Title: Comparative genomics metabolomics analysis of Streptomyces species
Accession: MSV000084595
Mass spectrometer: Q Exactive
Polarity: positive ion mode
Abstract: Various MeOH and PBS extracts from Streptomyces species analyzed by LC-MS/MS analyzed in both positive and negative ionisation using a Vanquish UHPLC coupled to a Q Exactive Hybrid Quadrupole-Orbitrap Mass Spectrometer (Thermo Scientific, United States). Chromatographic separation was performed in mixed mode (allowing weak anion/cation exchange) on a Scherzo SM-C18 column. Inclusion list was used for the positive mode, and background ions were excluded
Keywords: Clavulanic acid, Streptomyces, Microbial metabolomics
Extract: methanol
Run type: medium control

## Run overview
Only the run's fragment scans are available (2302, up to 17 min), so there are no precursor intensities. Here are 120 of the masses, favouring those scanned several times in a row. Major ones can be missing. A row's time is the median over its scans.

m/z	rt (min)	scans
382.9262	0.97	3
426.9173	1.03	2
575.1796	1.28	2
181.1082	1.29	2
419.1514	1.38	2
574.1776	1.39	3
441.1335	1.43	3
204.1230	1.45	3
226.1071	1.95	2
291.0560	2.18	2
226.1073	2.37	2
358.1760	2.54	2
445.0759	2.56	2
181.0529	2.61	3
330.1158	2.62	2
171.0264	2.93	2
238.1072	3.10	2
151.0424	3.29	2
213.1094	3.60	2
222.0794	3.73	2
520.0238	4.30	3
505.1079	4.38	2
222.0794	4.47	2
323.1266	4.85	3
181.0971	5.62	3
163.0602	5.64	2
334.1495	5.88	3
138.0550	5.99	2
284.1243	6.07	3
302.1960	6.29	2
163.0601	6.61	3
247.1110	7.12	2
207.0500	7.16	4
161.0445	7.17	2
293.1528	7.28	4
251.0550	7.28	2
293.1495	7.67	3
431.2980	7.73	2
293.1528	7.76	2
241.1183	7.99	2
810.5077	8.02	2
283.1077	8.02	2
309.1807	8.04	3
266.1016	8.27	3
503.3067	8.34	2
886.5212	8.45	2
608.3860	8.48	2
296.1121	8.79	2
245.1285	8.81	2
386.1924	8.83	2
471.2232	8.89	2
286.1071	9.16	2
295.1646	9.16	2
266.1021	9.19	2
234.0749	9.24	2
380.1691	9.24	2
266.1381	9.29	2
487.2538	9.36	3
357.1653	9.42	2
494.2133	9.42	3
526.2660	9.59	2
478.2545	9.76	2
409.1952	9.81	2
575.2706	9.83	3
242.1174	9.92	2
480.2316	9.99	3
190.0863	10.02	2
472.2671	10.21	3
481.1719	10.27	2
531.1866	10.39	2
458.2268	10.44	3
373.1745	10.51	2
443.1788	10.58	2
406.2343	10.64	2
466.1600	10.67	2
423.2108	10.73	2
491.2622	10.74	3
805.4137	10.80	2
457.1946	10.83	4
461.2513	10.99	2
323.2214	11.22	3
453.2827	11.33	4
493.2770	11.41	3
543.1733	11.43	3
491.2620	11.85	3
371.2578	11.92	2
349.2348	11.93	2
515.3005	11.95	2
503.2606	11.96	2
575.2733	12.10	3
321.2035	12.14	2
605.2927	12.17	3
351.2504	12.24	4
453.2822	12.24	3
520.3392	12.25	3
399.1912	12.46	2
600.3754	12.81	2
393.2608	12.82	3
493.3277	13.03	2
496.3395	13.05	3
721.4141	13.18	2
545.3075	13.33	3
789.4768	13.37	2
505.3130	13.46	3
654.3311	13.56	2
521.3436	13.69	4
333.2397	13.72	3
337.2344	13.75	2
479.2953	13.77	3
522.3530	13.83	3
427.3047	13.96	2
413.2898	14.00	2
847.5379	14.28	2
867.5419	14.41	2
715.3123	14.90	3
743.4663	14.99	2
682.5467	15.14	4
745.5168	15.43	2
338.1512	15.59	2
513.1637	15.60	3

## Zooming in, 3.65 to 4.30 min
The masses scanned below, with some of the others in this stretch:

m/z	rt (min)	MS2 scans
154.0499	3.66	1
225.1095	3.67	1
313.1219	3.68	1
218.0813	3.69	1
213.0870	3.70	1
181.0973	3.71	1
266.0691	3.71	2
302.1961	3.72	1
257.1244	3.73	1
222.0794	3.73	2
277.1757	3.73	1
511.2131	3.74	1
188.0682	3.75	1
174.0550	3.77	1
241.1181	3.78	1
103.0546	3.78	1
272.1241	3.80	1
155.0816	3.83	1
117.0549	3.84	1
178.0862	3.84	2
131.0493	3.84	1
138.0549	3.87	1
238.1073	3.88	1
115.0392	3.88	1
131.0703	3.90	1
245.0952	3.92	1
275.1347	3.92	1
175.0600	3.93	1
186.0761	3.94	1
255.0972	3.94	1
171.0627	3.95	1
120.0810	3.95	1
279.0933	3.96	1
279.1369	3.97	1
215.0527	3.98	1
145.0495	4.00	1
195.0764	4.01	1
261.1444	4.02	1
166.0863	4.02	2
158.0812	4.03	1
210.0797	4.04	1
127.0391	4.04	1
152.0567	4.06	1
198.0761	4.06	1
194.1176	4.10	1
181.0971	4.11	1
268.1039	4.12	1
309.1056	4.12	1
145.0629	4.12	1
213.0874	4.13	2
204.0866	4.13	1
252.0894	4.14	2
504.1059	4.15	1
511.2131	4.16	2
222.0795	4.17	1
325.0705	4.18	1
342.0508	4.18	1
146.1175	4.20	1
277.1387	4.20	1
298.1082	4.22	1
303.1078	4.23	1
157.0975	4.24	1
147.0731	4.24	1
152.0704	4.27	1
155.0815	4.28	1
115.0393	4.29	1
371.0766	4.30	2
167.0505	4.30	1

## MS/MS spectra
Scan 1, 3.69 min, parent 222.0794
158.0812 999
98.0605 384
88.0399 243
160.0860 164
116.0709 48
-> Assigned product ions: 158.0812 C7H12NO3+, 116.0709 C5H10NO2+, 98.0605 C5H8NO+, 88.0399 C3H6NO2+. C8H16NO4S+; most likely C8H15NO4S as [M+H]+. No structure assigned. (p = 0.97) Class: Carboxylic acids and derivatives.

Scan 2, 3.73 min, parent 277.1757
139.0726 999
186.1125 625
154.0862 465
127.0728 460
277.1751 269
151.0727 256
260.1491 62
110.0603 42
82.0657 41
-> Mass differences fit C3H9NO2 to 186.1125.

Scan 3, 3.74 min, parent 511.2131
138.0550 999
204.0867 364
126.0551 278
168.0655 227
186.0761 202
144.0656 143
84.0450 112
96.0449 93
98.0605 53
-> Composition C20H35N2O13+; not identified further. (p = 1.00) Class: Organooxygen compounds.

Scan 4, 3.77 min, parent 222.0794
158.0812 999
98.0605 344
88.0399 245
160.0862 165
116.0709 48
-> C8H16NO4S+; most likely C8H15NO4S as [M+H]+. No structure assigned. (p = 0.97)

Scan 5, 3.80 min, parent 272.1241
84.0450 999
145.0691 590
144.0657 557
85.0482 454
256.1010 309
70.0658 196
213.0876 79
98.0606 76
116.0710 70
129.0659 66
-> C11H18N3O5+; most likely C11H17N3O5 as [M+H]+. No structure assigned. (p = 0.85) Class: Carboxylic acids and derivatives.

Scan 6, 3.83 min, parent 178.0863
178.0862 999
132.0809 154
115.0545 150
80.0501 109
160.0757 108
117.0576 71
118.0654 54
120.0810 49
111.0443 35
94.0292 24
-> Assigned ions: 160.0757 C10H10NO+, 132.0809 C9H10N+, 120.0810 C8H10N+, 118.0654 C8H8N+, 115.0545 C9H7+, 80.0501 C5H6N+. C10H12NO2+; most likely C10H11NO2 as [M+H]+. No structure assigned. (p = 0.84).
Possible structures for C10H11NO2 [M+H]+ (probability):
  5-[2H-Pyrrol-4-(3H)-ylidenemethyl]-2-furanmethanol, OCc1ccc(C=C2C=NCC2)o1 42%
  2-(hydroxymethyl)-3-(1H-pyrrol-2-yl)cyclopent-2-en-1-one, O=C1CCC(c2ccc[nH]2)=C1CO 11%
  other 47%

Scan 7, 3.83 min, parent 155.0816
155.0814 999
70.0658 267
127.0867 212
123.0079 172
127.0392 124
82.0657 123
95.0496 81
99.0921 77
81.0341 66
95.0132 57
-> C7H11N2O2+; most likely C7H10N2O2 as [M+H]+. No structure assigned. (p = 0.93).
Possible structures for C7H10N2O2 [M+H]+ (probability):
  Cyclo-prolylglycine, O=C1NCC(=O)N2CCCC12 16%
  3-propylidenepiperazine-2,5-dione, CCC=C1NC(=O)CNC1=O 7%
  3-propan-2-ylidenepiperazine-2,5-dione, CC(C)=C1NC(=O)CNC1=O 3%
  other 74%

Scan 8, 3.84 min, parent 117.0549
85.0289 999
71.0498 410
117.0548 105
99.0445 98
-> Fragment formulas: 99.0445 C5H7O2+, 85.0289 C4H5O2+, 71.0498 C4H7O+. C5H9O3+; most likely C5H8O3 as [M+H]+. No structure assigned. (p = 0.93).
Possible structures for C5H8O3 [M+H]+ (probability):
  Methyl acetoacetate, COC(=O)CC(C)=O 41%
  3-methoxy-2-methylprop-2-enoic acid, COC=C(C)C(=O)O 7%
  4-methoxybut-3-enoic acid, COC=CCC(=O)O 4%
  other 48%

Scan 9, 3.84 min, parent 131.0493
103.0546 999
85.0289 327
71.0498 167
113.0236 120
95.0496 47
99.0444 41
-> C9H7O+; most likely C9H6O as [M+H]+. No structure assigned. (p = 0.95).
Possible structures for C9H8O2 [M+H-H2O]+ (probability):
  Cinnamic acid, O=C(O)C=Cc1ccccc1 11%
  other 89%

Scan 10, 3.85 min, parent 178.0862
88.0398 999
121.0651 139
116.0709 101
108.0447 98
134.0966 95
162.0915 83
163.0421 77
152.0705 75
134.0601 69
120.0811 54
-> Assigned ions: 134.0966 C9H12N+, 121.0651 C8H9O+, 108.0447 C6H6NO+, 88.0398 C3H6NO2+. Composition C10H12NO2+; not identified further. (p = 0.99)

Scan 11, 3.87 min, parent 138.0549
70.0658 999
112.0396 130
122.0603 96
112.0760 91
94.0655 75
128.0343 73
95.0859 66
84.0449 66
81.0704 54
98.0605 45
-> Composition C7H8NO2+; not identified further. (p = 0.99)

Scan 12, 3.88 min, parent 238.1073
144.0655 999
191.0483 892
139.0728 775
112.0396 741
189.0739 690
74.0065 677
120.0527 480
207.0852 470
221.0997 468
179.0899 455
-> C12H16NO4+; most likely C12H15NO4 as [M+H]+. No structure assigned. Much of the strong signal is not assigned to this ion.

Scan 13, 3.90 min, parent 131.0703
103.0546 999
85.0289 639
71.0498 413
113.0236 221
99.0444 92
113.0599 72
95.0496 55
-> Mass differences fit C2H6O to 85.0289, C2H4O2 to 71.0498. C6H11O3+; most likely C6H10O3 as [M+H]+. No structure assigned.

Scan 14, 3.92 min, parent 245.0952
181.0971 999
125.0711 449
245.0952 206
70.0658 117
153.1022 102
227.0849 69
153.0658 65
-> Fragment formulas: 227.0849 C10H15N2O2S+, 181.0971 C9H13N2O2+, 153.1022 C8H13N2O+, 153.0658 C7H9N2O2+, 125.0711 C6H9N2O+, 70.0658 C4H8N+. C10H17N2O3S+; most likely C10H16N2O3S as [M+H]+. No structure assigned. (p = 0.98). Class: Carboxylic acids and derivatives.
Possible structures for C10H16N2O3S [M+H]+ (probability):
  Cyclo(L-Pro-OMet), C[S+]([O-])CCC1NC(=O)C2CCCN2C1=O 38%
  other 62%

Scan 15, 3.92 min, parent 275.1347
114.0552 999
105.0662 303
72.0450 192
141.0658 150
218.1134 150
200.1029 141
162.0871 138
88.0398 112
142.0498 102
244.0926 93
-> Assigned ions: 114.0552 C5H8NO2+, 105.0662 C3H9N2O2+, 72.0450 C3H6NO+. C10H19N4O5+; most likely C10H18N4O5 as [M+H]+. No structure assigned. (p = 0.99)

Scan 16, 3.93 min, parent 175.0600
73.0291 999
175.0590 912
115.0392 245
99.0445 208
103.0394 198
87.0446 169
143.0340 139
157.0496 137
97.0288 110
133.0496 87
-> Fragments: 115.0392 C5H7O3+, 103.0394 C4H7O3+, 99.0445 C5H7O2+, 73.0291 C3H5O2+. Composition C7H11O5+; not identified further. (p = 1.00)

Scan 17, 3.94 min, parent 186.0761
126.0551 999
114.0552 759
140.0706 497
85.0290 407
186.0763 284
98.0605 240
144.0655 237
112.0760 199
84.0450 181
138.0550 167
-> Level 3: related to the [M+H]+ ion of a known compound, CC(=O)OCC(NC(C)C(=O)O)C(=O)O, with -H2O2 (-34.0055 Da). Formula C8H11NO4, [M+H]+. Treat the relationship as a lead only.

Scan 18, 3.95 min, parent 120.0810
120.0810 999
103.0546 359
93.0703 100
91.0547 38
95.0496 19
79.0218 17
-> Composition C8H10N+; not identified further. (p = 1.00)

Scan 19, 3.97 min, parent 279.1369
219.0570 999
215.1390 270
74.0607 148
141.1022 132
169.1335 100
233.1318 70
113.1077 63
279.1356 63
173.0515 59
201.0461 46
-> Fragments: 215.1390 C10H19N2O3+, 141.1022 C7H13N2O+, 74.0607 C3H8NO+. Best ion formula, uncertain: C11H23N2O4S+. (p = 0.51)

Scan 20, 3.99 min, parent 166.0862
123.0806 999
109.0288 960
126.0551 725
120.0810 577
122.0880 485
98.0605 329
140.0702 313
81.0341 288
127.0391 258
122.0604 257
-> Composition C9H12NO2+; not identified further. (p = 0.99)

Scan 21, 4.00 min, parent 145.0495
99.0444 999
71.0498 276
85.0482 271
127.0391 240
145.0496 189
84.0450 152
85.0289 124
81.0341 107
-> Composition C6H9O4+; not identified further. (p = 1.00)

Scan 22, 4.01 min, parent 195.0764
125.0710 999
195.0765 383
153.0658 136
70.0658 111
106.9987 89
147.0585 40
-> Fragments: 153.0658 C7H9N2O2+, 125.0710 C6H9N2O+, 70.0658 C4H8N+. Composition C9H11N2O3+; not identified further. (p = 1.00)

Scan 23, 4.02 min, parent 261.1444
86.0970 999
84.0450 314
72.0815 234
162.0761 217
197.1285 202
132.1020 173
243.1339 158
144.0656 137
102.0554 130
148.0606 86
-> C11H21N2O5+; most likely C11H20N2O5 as [M+H]+. No structure assigned. (p = 0.98). Class: Carboxylic acids and derivatives.
Possible structures for C11H20N2O5 [M+H]+ (probability):
  glutamylisoleucine, CCC(C)C(NC(=O)C(N)CCC(=O)O)C(=O)O 10%
  Glu-Leu, CC(C)CC(NC(=O)C(N)CCC(=O)O)C(=O)O 7%
  other 83%

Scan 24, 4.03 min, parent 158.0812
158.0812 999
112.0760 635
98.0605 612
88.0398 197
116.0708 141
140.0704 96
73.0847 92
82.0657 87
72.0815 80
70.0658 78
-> Assigned product ions: 140.0704 C7H10NO2+, 116.0708 C5H10NO2+, 112.0760 C6H10NO+, 98.0605 C5H8NO+, 88.0398 C3H6NO2+, 82.0657 C5H8N+. Composition C7H12NO3+; not identified further. (p = 0.99)

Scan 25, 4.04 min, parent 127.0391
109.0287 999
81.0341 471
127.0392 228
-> Composition C6H7O3+; not identified further. (p = 1.00)

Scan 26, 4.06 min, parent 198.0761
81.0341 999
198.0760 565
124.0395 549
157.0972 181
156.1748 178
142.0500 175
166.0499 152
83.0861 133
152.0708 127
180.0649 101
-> C9H12NO4+; most likely C9H11NO4 as [M+H]+. No structure assigned. (p = 0.84)

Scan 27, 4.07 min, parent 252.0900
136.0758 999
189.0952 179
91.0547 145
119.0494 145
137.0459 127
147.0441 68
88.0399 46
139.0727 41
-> Candidate ion formulas, none certain: C9H18NO5S+ 0.81. Top candidate: [M+H]+ of C9H17NO5S. If C9H18NO5S+: fragments: 147.0441 C9H7O2+, 136.0758 C8H10NO+, 119.0494 C8H7O+, 91.0547 C7H7+.

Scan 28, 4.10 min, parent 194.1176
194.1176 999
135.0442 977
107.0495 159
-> Composition C11H16NO2+; not identified further. (p = 1.00)

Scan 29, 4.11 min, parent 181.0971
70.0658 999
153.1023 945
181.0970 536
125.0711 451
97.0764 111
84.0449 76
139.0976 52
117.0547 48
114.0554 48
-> Assigned ions: 153.1023 C8H13N2O+, 125.0711 C6H9N2O+, 114.0554 C5H8NO2+, 97.0764 C5H9N2+, 84.0449 C4H6NO+, 70.0658 C4H8N+. Composition C9H13N2O2+; not identified further. (p = 1.00).
Possible structures (probability):
  O=C1NC(CCO)C(=O)N2CCCC12 as [M+H-H2O]+ 13%
  CC=C1NC(=O)C2CCCN2C1=O as [M+H]+ 10%
  other 77%

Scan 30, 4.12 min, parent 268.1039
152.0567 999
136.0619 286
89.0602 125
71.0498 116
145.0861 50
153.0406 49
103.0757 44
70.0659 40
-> C10H14N5O4+; most likely C10H13N5O4 as [M+H]+. No structure assigned. (p = 0.94).
Possible structures for C10H13N5O4 [M+H]+ (probability):
  2'-Deoxyguanosine, N=c1nc(O)c2ncn(C3CC(O)C(CO)O3)c2[nH]1 20%
  O=c1[nH]c(NC2CC(O)C(CO)O2)nc2nc[nH]c12 4%
  other 76%

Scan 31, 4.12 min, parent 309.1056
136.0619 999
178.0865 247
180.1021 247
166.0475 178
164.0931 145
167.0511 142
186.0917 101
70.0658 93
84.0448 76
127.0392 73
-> Fragment formulas: 164.0931 C7H10N5+, 136.0619 C5H6N5+, 84.0448 C4H6NO+, 70.0658 C4H8N+. Best ion formula, uncertain: C10H13N8O4+. (p = 0.58).
Possible structures for C10H12N8O4 [M+H]+ (probability):
  [N-]=[N+]=NC1(CO)OC(n2cnc3c(N)ncnc32)C(O)C1O 38%
  other 62%

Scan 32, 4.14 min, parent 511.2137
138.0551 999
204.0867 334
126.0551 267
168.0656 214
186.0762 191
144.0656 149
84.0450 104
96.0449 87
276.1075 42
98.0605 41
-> Assigned product ions: 204.0867 C8H14NO5+, 168.0656 C8H10NO3+, 138.0551 C7H8NO2+, 126.0551 C6H8NO2+. Composition C20H35N2O13+; not identified further. (p = 1.00)

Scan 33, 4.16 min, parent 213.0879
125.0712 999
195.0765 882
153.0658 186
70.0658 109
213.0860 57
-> Tentatively O=C(O)CC1NC(=O)C2CCCN2C1=O or a related isomer (C9H12N2O4, [M+H]+). (p = 0.57) Class: Carboxylic acids and derivatives.

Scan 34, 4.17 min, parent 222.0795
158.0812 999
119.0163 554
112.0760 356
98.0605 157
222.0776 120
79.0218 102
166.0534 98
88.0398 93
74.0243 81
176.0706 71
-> C8H16NO4S+; most likely C8H15NO4S as [M+H]+. No structure assigned. (p = 0.98)

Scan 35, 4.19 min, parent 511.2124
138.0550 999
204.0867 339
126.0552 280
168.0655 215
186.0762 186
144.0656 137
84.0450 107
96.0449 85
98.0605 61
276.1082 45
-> Composition C20H35N2O13+; not identified further. (p = 1.00) Class: Organooxygen compounds.

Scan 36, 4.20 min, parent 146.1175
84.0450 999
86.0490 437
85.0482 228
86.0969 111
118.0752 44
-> Fragment formulas: 86.0969 C5H12N+, 84.0450 C4H6NO+. Composition C7H16NO2+; not identified further. (p = 1.00)

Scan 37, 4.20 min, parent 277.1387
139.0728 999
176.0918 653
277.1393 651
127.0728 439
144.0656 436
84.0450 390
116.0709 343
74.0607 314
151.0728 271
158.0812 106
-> The ion at 139.0728 would be the monomer if this is a proton-bound dimer. By mass alone: 158.0812 C7H12NO3+, 144.0656 C6H10NO3+, 116.0709 C5H10NO2+, 84.0450 C4H6NO+. Commonly read as 84.0450 (glutamate or glutamine fragment), though other structures fit.

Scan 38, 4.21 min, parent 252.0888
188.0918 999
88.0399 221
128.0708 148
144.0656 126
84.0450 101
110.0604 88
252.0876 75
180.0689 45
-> By mass alone: 144.0656 C6H10NO3+, 128.0708 C6H10NO2+, 110.0604 C6H8NO+, 88.0399 C3H6NO2+, 84.0450 C4H6NO+.

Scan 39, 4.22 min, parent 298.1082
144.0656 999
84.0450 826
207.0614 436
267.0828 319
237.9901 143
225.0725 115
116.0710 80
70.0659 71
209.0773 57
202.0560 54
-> By mass alone: 144.0656 C6H10NO3+, 116.0710 C5H10NO2+, 84.0450 C4H6NO+. Commonly read as 84.0450 (glutamate or glutamine fragment), though other structures fit.

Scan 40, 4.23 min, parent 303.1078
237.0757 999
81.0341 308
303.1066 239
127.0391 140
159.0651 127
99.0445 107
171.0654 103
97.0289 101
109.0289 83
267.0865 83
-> Mass differences fit C5H8O4 to 171.0654. By mass alone: 171.0654 C8H11O4+, 127.0391 C6H7O3+, 109.0289 C6H5O2+, 99.0445 C5H7O2+, 97.0289 C5H5O2+.

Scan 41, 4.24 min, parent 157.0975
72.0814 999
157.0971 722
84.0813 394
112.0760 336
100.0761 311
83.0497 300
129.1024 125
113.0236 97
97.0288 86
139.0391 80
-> C7H13N2O2+; most likely C7H12N2O2 as [M+H]+. No structure assigned. (p = 0.98). Class: Carboxylic acids and derivatives.
Possible structures for C7H12N2O2 [M+H]+ (probability):
  CC(C)C1NC(=O)CNC1=O 10%
  3-propylpiperazine-2,5-dione, CCCC1NC(=O)CNC1=O 3%
  other 87%

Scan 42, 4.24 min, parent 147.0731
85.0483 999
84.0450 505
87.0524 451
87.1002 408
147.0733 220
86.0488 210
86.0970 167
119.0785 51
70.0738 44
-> Mass differences fit C2H4O2 to 87.0524. By mass alone: 86.0970 C5H12N+. Commonly read as 86.0970 (leucine or isoleucine immonium), though other structures fit.

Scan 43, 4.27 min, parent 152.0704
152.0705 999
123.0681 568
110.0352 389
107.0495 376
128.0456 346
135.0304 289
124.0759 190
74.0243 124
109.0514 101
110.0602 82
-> Assigned product ions: 124.0759 C7H10NO+, 107.0495 C7H7O+. Composition C8H10NO2+; not identified further. (p = 1.00)

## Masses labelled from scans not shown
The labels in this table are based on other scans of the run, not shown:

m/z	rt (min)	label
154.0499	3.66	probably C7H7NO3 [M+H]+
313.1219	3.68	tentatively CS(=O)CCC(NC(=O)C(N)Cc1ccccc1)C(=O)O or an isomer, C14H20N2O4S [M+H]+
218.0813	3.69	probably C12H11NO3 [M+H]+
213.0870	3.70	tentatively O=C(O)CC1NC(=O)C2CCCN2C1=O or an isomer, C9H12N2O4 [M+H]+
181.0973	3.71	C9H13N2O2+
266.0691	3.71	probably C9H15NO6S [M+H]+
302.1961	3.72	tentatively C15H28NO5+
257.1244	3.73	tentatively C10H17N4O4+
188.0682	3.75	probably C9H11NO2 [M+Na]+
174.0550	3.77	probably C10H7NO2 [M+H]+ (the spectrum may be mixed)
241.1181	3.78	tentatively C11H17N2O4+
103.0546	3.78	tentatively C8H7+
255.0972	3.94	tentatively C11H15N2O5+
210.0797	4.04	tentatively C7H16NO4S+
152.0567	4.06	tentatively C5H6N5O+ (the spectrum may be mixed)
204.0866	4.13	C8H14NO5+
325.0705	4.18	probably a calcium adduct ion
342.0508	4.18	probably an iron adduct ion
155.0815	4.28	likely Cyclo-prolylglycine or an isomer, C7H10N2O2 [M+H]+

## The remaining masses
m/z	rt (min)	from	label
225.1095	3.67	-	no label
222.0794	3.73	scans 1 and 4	probably C8H15NO4S [M+H]+
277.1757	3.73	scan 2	no label
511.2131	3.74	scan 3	C20H35N2O13+
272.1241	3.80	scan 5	probably C11H17N3O5 [M+H]+
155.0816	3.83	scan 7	probably C7H10N2O2 [M+H]+
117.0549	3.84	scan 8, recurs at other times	probably C5H8O3 [M+H]+ (perhaps background, or a peak's tail)
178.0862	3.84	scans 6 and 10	probably C10H11NO2 [M+H]+
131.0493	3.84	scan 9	probably C9H6O [M+H]+
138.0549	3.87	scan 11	C7H8NO2+
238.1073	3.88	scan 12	probably C12H15NO4 [M+H]+ (the spectrum may be mixed)
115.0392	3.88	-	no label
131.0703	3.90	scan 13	probably C6H10O3 [M+H]+
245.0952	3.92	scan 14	probably C10H16N2O3S [M+H]+
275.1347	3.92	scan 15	probably C10H18N4O5 [M+H]+
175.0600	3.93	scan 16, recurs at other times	C7H11O5+ (perhaps background, or a peak's tail)
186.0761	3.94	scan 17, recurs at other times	probably C8H11NO4 [M+H]+ (perhaps background, or a peak's tail)
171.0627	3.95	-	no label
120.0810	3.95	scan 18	C8H10N+
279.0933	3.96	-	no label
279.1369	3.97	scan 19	tentatively C11H23N2O4S+
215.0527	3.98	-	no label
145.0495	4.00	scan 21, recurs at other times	C6H9O4+ (perhaps background, or a peak's tail)
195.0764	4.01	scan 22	C9H11N2O3+
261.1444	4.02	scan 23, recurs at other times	probably C11H20N2O5 [M+H]+ (perhaps background, or a peak's tail)
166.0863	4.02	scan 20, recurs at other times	C9H12NO2+ (perhaps background, or a peak's tail)
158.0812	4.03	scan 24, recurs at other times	C7H12NO3+ (perhaps background, or a peak's tail)
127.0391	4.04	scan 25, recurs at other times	C6H7O3+ (perhaps background, or a peak's tail)
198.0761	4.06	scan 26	probably C9H11NO4 [M+H]+
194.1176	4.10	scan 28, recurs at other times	C11H16NO2+ (perhaps background, or a peak's tail)
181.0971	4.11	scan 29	C9H13N2O2+
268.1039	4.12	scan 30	probably C10H13N5O4 [M+H]+
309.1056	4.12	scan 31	tentatively C10H13N8O4+
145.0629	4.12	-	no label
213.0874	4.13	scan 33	tentatively O=C(O)CC1NC(=O)C2CCCN2C1=O or an isomer, C9H12N2O4 [M+H]+
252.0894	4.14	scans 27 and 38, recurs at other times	no label (perhaps background, or a peak's tail)
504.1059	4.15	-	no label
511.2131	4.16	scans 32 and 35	C20H35N2O13+
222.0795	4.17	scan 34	probably C8H15NO4S [M+H]+
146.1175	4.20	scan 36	C7H16NO2+
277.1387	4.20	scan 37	no label
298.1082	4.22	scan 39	no label
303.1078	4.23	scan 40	no label
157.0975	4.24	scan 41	probably C7H12N2O2 [M+H]+
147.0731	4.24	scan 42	no label
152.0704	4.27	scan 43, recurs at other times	C8H10NO2+ (perhaps background, or a peak's tail)
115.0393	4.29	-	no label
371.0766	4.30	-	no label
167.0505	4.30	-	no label